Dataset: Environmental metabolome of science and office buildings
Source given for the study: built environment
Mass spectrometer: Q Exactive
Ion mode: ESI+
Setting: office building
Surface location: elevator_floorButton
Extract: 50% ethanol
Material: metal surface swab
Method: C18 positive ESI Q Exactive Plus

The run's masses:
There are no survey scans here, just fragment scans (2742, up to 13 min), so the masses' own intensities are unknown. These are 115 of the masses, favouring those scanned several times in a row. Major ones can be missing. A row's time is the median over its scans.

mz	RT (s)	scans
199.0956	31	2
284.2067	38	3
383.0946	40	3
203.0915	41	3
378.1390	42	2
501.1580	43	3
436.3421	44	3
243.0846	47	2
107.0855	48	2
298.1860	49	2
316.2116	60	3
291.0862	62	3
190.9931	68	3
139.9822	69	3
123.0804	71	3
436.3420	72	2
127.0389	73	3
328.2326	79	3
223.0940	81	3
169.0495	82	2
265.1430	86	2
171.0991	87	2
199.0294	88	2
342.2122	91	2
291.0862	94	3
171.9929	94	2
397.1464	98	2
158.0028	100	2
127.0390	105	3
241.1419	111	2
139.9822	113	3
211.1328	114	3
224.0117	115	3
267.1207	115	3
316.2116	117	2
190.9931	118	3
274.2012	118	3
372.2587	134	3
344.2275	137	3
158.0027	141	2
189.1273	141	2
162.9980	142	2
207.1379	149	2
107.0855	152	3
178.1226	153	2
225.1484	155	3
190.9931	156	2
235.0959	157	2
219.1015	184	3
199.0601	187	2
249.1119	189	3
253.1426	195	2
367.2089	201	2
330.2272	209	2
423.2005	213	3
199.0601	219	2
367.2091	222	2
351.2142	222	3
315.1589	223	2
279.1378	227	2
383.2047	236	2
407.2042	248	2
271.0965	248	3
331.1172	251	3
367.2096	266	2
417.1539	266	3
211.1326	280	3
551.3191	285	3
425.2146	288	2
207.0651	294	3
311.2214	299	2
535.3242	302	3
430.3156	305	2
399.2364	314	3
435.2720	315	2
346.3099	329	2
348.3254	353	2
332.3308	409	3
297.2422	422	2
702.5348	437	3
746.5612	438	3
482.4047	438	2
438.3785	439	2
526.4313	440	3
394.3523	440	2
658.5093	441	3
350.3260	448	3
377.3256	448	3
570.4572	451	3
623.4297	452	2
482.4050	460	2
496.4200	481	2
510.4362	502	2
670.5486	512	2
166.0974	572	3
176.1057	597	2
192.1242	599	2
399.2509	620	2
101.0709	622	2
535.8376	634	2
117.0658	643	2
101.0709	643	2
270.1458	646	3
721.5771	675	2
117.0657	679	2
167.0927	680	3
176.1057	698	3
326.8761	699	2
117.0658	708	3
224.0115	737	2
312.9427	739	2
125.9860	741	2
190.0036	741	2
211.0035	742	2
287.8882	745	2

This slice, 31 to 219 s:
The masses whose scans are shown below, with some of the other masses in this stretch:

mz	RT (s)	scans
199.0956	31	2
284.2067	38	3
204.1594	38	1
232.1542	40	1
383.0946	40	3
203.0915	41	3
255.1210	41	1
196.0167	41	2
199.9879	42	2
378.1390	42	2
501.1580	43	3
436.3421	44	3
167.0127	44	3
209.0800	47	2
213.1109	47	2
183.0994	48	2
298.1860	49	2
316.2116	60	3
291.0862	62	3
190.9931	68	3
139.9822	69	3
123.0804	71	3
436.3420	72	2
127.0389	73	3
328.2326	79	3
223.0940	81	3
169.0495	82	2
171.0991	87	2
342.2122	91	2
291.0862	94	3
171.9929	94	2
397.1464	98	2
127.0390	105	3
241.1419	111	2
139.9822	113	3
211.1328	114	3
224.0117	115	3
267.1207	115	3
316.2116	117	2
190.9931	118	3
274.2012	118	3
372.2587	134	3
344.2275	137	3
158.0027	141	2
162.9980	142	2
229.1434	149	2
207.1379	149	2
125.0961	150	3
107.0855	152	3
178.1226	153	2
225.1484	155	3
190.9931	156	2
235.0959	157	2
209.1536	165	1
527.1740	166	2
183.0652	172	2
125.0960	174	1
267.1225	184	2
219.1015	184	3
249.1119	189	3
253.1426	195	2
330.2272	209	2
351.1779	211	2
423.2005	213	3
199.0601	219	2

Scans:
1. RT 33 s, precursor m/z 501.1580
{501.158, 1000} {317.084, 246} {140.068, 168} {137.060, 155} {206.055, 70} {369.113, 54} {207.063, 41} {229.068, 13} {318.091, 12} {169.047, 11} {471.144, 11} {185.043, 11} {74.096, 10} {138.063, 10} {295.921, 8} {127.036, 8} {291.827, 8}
Tentatively COc1cc(OC)c(OC2OC(COC3OCC(O)(CO)C3O)C(O)C(O)C2O)c(OC)c1 or a related isomer (C20H30O13, [M+Na]+). Likely class: Organooxygen compounds.
Peak assignments: 501.158 C20H30NaO13+ (precursor); 317.084 C11H18NaO9+; 229.068 C8H14NaO6+; 207.063 C9H12NaO4+; 206.055 C9H11NaO4+•; 169.047 C6H10NaO4+; 137.060 C8H9O2+

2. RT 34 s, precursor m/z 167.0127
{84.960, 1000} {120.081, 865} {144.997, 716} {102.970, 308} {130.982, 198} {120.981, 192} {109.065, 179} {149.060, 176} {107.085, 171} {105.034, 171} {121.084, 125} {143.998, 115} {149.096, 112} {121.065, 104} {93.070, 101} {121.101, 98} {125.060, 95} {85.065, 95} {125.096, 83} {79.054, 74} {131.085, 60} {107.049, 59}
Reads as inorganic or metal-containing ion. A better scan would help confirm this.

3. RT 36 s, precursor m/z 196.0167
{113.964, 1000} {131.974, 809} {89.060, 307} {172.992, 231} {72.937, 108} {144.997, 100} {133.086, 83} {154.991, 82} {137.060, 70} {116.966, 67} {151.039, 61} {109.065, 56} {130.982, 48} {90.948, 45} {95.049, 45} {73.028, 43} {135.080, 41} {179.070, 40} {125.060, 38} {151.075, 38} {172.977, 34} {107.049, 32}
Reads as metal adduct ion.

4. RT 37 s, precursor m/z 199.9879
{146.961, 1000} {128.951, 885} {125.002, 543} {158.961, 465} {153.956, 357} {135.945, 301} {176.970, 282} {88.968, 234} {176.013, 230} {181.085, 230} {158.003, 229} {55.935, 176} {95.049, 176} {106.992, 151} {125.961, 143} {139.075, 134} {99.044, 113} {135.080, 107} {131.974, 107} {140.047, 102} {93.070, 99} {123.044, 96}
Reads as iron adduct ion (FeC5H8N2O3+).

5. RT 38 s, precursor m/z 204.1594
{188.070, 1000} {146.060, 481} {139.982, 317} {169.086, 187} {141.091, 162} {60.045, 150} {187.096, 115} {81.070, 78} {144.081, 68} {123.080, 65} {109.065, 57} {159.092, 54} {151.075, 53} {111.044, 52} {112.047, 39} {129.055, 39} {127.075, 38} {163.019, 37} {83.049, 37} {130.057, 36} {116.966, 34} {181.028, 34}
Ion formula probably C10H22NO3+. The call may need more than this one scan. Some main peaks are unassigned, so the spectrum may be mixed.

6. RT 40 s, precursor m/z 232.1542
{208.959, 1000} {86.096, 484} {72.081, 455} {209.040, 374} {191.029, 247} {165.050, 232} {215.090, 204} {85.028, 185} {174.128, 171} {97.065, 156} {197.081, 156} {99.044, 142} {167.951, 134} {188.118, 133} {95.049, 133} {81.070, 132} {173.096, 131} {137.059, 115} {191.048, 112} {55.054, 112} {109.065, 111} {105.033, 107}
The ion is C11H22NO4+. A better scan would help confirm this. Some main peaks are unassigned, so the spectrum may be mixed.

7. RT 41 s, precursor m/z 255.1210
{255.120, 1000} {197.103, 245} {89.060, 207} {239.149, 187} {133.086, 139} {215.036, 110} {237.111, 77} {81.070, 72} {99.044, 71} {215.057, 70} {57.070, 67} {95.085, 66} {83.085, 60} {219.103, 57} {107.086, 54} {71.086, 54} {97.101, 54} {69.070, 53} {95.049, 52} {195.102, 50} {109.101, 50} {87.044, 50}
Ion formula probably C11H20NaO5+. A better scan would help confirm this.
Peak assignments: 255.120 C11H20NaO5+ (precursor); 195.102 C11H15O3+; 133.086 C6H13O3+; 109.101 C8H13+; 107.086 C8H11+; 99.044 C5H7O2+; 97.101 C7H13+; 95.085 C7H11+; 95.049 C6H7O+; 89.060 C4H9O2+; 87.044 C4H7O2+; 83.085 C6H11+; 81.070 C6H9+; 71.086 C5H11+; 69.070 C5H9+; 57.070 C4H9+

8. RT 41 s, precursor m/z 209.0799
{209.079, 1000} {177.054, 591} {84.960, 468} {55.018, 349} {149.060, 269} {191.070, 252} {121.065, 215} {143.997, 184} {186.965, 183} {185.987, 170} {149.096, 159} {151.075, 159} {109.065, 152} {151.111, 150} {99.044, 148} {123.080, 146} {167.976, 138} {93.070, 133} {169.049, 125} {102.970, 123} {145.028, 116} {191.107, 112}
Precursor loses H2O to 191.070, CH4O to 177.054, C2H4O2 to 149.060, C3H2O3 to 123.080. Small ions: 169.049 C8H9O4+, 151.075 C9H11O2+, 149.096 C10H13O+, 123.080 C8H11O+, 121.065 C8H9O+, 109.065 C7H9O+, 99.044 C5H7O2+, 93.070 C7H9+, 55.018 C3H3O+.

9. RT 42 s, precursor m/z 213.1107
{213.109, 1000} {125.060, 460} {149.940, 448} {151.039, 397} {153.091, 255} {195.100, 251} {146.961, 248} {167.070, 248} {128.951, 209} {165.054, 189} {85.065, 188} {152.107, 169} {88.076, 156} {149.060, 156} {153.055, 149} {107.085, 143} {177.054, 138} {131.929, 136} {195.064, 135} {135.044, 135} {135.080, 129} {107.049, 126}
Precursor loses H2O to 195.100, C2H6O to 167.070, C2H4O2 to 153.091. Small ions: 153.055 C8H9O3+, 152.107 C9H14NO+, 135.080 C9H11O+, 125.060 C7H9O2+, 107.085 C8H11+, 107.049 C7H7O+, 88.076 C4H10NO+, 85.065 C5H9O+.

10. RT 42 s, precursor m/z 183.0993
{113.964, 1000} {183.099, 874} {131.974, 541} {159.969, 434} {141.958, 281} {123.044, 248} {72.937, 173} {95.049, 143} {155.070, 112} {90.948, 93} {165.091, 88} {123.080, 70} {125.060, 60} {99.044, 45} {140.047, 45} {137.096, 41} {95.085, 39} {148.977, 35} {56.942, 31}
Ion formula probably C6H11N6O+. A better scan would help confirm this. Some main peaks are unassigned, so the spectrum may be mixed.

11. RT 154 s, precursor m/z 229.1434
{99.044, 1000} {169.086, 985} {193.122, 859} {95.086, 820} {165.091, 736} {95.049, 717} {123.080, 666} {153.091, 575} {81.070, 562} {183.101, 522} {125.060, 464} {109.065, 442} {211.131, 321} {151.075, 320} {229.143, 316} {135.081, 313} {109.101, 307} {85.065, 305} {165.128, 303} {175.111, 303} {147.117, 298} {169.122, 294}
Ion C12H21O4+, likely [M+H]+ of C12H20O4; structure open.
Peak assignments: 229.143 C12H21O4+ (precursor); 193.122 C12H17O2+; 183.101 C10H15O3+; 175.111 C12H15O+; 169.122 C10H17O2+; 169.086 C9H13O3+; 165.128 C11H17O+; 165.091 C10H13O2+; 153.091 C9H13O2+; 151.075 C9H11O2+; 147.117 C11H15+; 135.081 C9H11O+; 125.060 C7H9O2+; 123.080 C8H11O+; 109.101 C8H13+; 109.065 C7H9O+; 99.044 C5H7O2+; 95.086 C7H11+; 95.049 C6H7O+; 85.065 C5H9O+; 81.070 C6H9+

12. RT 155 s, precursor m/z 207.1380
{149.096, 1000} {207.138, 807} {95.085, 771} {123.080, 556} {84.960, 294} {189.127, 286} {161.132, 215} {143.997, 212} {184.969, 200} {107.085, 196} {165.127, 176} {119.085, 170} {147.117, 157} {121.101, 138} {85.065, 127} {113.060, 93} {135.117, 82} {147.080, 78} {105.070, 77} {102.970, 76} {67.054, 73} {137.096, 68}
The ion is C13H19O2+.
Peak assignments: 207.138 C13H19O2+ (precursor); 189.127 C13H17O+; 165.127 C11H17O+; 161.132 C12H17+; 149.096 C10H13O+; 147.117 C11H15+; 147.080 C10H11O+; 137.096 C9H13O+; 135.117 C10H15+; 123.080 C8H11O+; 121.101 C9H13+; 119.085 C9H11+; 113.060 C6H9O2+; 107.085 C8H11+; 105.070 C8H9+; 95.085 C7H11+; 85.065 C5H9O+; 67.054 C5H7+

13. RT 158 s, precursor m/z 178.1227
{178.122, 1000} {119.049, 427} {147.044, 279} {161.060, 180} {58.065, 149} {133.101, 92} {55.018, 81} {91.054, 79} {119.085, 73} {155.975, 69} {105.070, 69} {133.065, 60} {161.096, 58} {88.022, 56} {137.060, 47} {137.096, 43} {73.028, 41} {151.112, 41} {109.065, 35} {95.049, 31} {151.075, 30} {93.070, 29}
The ion is C11H16NO+.
Peak assignments: 178.122 C11H16NO+ (precursor); 161.096 C11H13O+; 151.112 C10H15O+; 137.096 C9H13O+; 133.101 C10H13+; 133.065 C9H9O+; 119.085 C9H11+; 119.049 C8H7O+; 109.065 C7H9O+; 105.070 C8H9+; 95.049 C6H7O+; 93.070 C7H9+; 91.054 C7H7+; 58.065 C3H8N+; 55.018 C3H3O+
Structure candidates for C11H16NO [M]+, most likely first: trimethyl(phenacyl)azanium, C[N+](C)(C)CC(=O)c1ccccc1 33%; other 67%

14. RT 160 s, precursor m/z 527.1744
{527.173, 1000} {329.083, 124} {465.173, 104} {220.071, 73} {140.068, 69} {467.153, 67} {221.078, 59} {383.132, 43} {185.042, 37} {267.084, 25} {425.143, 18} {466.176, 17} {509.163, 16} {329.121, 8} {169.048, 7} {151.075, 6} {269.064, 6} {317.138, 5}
Ion C22H32NaO13+, likely [M+Na]+ of C22H32O13; structure open. Likely class: Saccharolipids.
Peak assignments: 527.173 C22H32NaO13+ (precursor); 509.163 C22H30NaO12+; 467.153 C20H28NaO11+; 465.173 C21H30NaO10+; 425.143 C20H25O10+; 383.132 C16H24NaO9+; 329.121 C13H22NaO8+; 329.083 C12H18NaO9+; 317.138 C18H21O5+; 267.084 C11H16NaO6+; 221.078 C10H14NaO4+; 220.071 C10H13NaO4+•; 185.042 C6H10NaO5+; 169.048 C6H10NaO4+; 151.075 C9H11O2+
Structure candidates for C22H32O13 [M+Na]+, most likely first: COc1cc(CCO)cc(OC)c1OC1OC(COC(=O)CC(C)(O)CC(=O)O)C(O)C(O)C1O (in silico) 10%; COc1cc(CC(O)CO)ccc1OC1OC(COC(=O)CC(C)(O)CC(=O)O)C(O)C(O)C1O (in silico) 4%; other 86%

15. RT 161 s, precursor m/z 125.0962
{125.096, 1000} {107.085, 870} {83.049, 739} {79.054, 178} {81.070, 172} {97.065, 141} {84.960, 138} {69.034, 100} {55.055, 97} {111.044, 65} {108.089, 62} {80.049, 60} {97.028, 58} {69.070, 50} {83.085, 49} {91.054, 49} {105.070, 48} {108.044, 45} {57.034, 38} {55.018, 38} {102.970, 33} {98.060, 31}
The ion is C8H13O+. Possibly formed in the source.
Peak assignments: 125.096 C8H13O+ (precursor); 107.085 C8H11+; 97.065 C6H9O+; 91.054 C7H7+; 83.085 C6H11+; 83.049 C5H7O+; 81.070 C6H9+; 79.054 C6H7+; 69.070 C5H9+; 69.034 C4H5O+; 57.034 C3H5O+; 55.055 C4H7+; 55.018 C3H3O+

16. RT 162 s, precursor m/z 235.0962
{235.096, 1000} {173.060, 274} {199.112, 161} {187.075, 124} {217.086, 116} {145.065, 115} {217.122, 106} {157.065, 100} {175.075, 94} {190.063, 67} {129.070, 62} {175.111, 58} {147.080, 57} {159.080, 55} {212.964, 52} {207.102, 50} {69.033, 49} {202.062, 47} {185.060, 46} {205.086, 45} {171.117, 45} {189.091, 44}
The ion is C13H15O4+.
Peak assignments: 235.096 C13H15O4+ (precursor); 217.086 C13H13O3+; 207.102 C12H15O3+; 205.086 C12H13O3+; 202.062 C12H10O3+•; 190.063 C11H10O3+•; 189.091 C12H13O2+; 187.075 C12H11O2+; 185.060 C12H9O2+; 175.075 C11H11O2+; 173.060 C11H9O2+; 159.080 C11H11O+; 157.065 C11H9O+; 147.080 C10H11O+; 145.065 C10H9O+; 129.070 C10H9+; 69.033 C4H5O+

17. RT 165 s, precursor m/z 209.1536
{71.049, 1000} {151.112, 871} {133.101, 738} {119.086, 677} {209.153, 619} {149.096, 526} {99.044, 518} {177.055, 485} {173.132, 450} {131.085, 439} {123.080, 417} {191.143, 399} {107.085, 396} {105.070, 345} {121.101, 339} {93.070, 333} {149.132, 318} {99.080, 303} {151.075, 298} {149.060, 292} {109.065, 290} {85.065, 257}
The ion is C13H21O2+.
Peak assignments: 209.153 C13H21O2+ (precursor); 191.143 C13H19O+; 173.132 C13H17+; 151.112 C10H15O+; 151.075 C9H11O2+; 149.132 C11H17+; 149.096 C10H13O+; 133.101 C10H13+; 131.085 C10H11+; 123.080 C8H11O+; 121.101 C9H13+; 119.086 C9H11+; 109.065 C7H9O+; 107.085 C8H11+; 105.070 C8H9+; 99.080 C6H11O+; 99.044 C5H7O2+; 93.070 C7H9+; 85.065 C5H9O+; 71.049 C4H7O+

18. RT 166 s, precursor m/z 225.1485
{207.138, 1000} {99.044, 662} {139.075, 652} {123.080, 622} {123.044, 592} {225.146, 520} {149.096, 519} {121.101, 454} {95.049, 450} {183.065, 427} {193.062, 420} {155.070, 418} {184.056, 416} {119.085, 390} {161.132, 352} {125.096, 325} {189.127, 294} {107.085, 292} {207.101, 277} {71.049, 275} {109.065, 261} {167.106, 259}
The ion is C13H21O3+.
Peak assignments: 225.146 C13H21O3+ (precursor); 207.138 C13H19O2+; 189.127 C13H17O+; 167.106 C10H15O2+; 161.132 C12H17+; 155.070 C8H11O3+; 149.096 C10H13O+; 139.075 C8H11O2+; 125.096 C8H13O+; 123.080 C8H11O+; 123.044 C7H7O2+; 121.101 C9H13+; 119.085 C9H11+; 109.065 C7H9O+; 107.085 C8H11+; 99.044 C5H7O2+; 95.049 C6H7O+; 71.049 C4H7O+

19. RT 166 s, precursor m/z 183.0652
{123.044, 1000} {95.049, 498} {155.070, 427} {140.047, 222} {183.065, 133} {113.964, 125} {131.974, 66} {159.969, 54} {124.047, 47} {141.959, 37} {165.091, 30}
[M+H]+, C9H10O4, COc1cc(C=O)cc(OC)c1O, Syringaldehyde [level 2]. Compound class: Benzenoids > Phenols.
Peak assignments: 183.065 C9H11O4+ (precursor); 155.070 C8H11O3+; 140.047 C7H8O3+•; 123.044 C7H7O2+; 95.049 C6H7O+

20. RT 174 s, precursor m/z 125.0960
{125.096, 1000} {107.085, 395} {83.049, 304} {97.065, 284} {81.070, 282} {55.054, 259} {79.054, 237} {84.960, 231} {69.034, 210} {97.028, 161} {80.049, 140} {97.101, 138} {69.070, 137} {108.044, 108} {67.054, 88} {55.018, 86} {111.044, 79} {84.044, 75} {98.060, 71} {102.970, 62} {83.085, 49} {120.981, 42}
The ion is C8H13O+. Possibly formed in the source.
Peak assignments: 125.096 C8H13O+ (precursor); 107.085 C8H11+; 97.101 C7H13+; 97.065 C6H9O+; 83.085 C6H11+; 83.049 C5H7O+; 81.070 C6H9+; 79.054 C6H7+; 69.070 C5H9+; 69.034 C4H5O+; 67.054 C5H7+; 55.054 C4H7+; 55.018 C3H3O+

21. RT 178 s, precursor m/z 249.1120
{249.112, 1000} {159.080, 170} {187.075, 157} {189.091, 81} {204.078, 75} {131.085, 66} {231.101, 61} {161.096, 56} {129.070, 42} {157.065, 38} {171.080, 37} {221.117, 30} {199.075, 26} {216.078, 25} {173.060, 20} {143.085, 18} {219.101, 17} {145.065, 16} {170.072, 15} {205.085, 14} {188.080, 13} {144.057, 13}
The ion is C14H17O4+.
Peak assignments: 249.112 C14H17O4+ (precursor); 231.101 C14H15O3+; 221.117 C13H17O3+; 219.101 C13H15O3+; 216.078 C13H12O3+•; 204.078 C12H12O3+•; 199.075 C13H11O2+; 189.091 C12H13O2+; 187.075 C12H11O2+; 173.060 C11H9O2+; 171.080 C12H11O+; 161.096 C11H13O+; 159.080 C11H11O+; 157.065 C11H9O+; 145.065 C10H9O+; 143.085 C11H11+; 131.085 C10H11+; 129.070 C10H9+

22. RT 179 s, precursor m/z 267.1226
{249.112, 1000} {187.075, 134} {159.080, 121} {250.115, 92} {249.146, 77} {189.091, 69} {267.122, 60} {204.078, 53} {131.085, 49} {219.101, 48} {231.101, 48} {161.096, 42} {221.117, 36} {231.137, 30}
Ion C14H19O5+, likely [M+H]+ of C14H18O5; structure open.
Peak assignments: 267.122 C14H19O5+ (precursor); 249.112 C14H17O4+; 231.101 C14H15O3+; 219.101 C13H15O3+; 189.091 C12H13O2+; 187.075 C12H11O2+; 161.096 C11H13O+; 159.080 C11H11O+; 131.085 C10H11+

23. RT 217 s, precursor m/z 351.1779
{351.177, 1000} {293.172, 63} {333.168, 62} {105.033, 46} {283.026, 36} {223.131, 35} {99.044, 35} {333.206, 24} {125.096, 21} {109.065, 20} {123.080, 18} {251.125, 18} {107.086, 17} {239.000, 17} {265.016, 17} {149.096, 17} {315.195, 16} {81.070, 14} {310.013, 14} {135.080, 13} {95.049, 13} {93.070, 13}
Ion C17H28NaO6+, likely [M+Na]+ of C17H28O6; structure open.
Peak assignments: 351.177 C17H28NaO6+ (precursor); 333.168 C17H26NaO5+; 293.172 C15H26NaO4+; 251.125 C12H20NaO4+; 223.131 C11H20NaO3+; 149.096 C10H13O+; 135.080 C9H11O+; 125.096 C8H13O+; 123.080 C8H11O+; 109.065 C7H9O+; 107.086 C8H11+; 105.033 C7H5O+; 99.044 C5H7O2+; 95.049 C6H7O+; 93.070 C7H9+; 81.070 C6H9+

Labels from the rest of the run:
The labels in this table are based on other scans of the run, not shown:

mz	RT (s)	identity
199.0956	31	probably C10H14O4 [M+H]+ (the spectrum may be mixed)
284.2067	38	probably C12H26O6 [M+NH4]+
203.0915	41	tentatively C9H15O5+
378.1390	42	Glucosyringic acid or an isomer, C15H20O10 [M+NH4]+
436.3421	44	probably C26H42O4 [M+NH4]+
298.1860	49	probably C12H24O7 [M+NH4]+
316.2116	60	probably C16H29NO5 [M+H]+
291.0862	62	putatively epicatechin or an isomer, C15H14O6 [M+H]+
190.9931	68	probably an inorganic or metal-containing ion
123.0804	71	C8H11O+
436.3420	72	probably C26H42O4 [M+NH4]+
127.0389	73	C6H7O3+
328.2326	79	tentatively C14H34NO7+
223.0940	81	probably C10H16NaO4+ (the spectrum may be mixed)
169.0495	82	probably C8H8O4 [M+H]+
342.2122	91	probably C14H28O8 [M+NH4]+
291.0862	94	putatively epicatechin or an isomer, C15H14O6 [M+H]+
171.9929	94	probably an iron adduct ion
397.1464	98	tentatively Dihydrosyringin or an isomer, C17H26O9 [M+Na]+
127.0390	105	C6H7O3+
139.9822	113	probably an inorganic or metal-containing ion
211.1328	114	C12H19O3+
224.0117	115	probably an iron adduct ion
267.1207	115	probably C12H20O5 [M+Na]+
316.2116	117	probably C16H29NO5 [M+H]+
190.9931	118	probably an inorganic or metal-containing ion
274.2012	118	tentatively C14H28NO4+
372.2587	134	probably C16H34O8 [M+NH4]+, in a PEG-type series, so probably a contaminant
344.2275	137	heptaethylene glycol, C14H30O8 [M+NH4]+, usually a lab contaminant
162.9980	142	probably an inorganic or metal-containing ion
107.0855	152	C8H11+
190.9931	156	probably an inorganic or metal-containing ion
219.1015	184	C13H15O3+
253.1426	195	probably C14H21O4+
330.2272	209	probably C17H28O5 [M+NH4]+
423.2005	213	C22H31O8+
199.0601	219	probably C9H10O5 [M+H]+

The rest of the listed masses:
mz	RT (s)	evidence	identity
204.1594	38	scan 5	tentatively C10H22NO3+ (the spectrum may be mixed)
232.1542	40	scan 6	probably C11H22NO4+ (the spectrum may be mixed)
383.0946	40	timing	probably [M+Na]+ of the molecule that gives 378.1390 (Glucosyringic acid or an isomer)
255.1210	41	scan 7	tentatively C11H20NaO5+
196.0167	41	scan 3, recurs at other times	probably a metal adduct ion (perhaps background, or a peak's tail)
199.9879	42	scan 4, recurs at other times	probably an iron adduct ion (perhaps background, or a peak's tail)
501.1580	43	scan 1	tentatively COc1cc(OC)c(OC2OC(COC3OCC(O)(CO)C3O)C(O)C(O)C2O)c(OC)c1 or an isomer, C20H30O13 [M+Na]+
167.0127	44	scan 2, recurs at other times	probably an inorganic or metal-containing ion (perhaps background, or a peak's tail)
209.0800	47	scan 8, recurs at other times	unlabelled (perhaps background, or a peak's tail)
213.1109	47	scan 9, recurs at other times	unlabelled (perhaps background, or a peak's tail)
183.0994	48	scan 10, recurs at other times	tentatively C6H11N6O+ (the spectrum may be mixed) (perhaps background, or a peak's tail)
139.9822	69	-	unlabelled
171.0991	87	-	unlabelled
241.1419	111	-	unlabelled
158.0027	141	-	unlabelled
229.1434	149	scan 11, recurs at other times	probably C12H20O4 [M+H]+ (perhaps background, or a peak's tail)
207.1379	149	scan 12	C13H19O2+
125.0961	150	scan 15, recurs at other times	C8H13O+ (perhaps background, or a peak's tail)
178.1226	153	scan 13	C11H16NO+
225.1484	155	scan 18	C13H21O3+
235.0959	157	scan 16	C13H15O4+
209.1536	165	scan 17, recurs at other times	C13H21O2+ (perhaps background, or a peak's tail)
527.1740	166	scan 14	probably C22H32O13 [M+Na]+
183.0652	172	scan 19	putatively Syringaldehyde, C9H10O4 [M+H]+
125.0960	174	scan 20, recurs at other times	C8H13O+ (perhaps background, or a peak's tail)
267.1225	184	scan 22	probably C14H18O5 [M+H]+
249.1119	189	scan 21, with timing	probably [M+H-H2O]+ of the molecule that gives 267.1225 (C14H18O5)
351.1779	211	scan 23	probably C17H28O6 [M+Na]+

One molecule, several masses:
- At 42 s, 2 masses probably come from one molecule, Glucosyringic acid or an isomer (C15H20O10): 378.1390 [M+NH4]+ and 383.0946 [M+Na]+.
- At 184 s, 2 masses probably come from one molecule, C14H18O5: 267.1225 [M+H]+ and 249.1119 [M+H-H2O]+.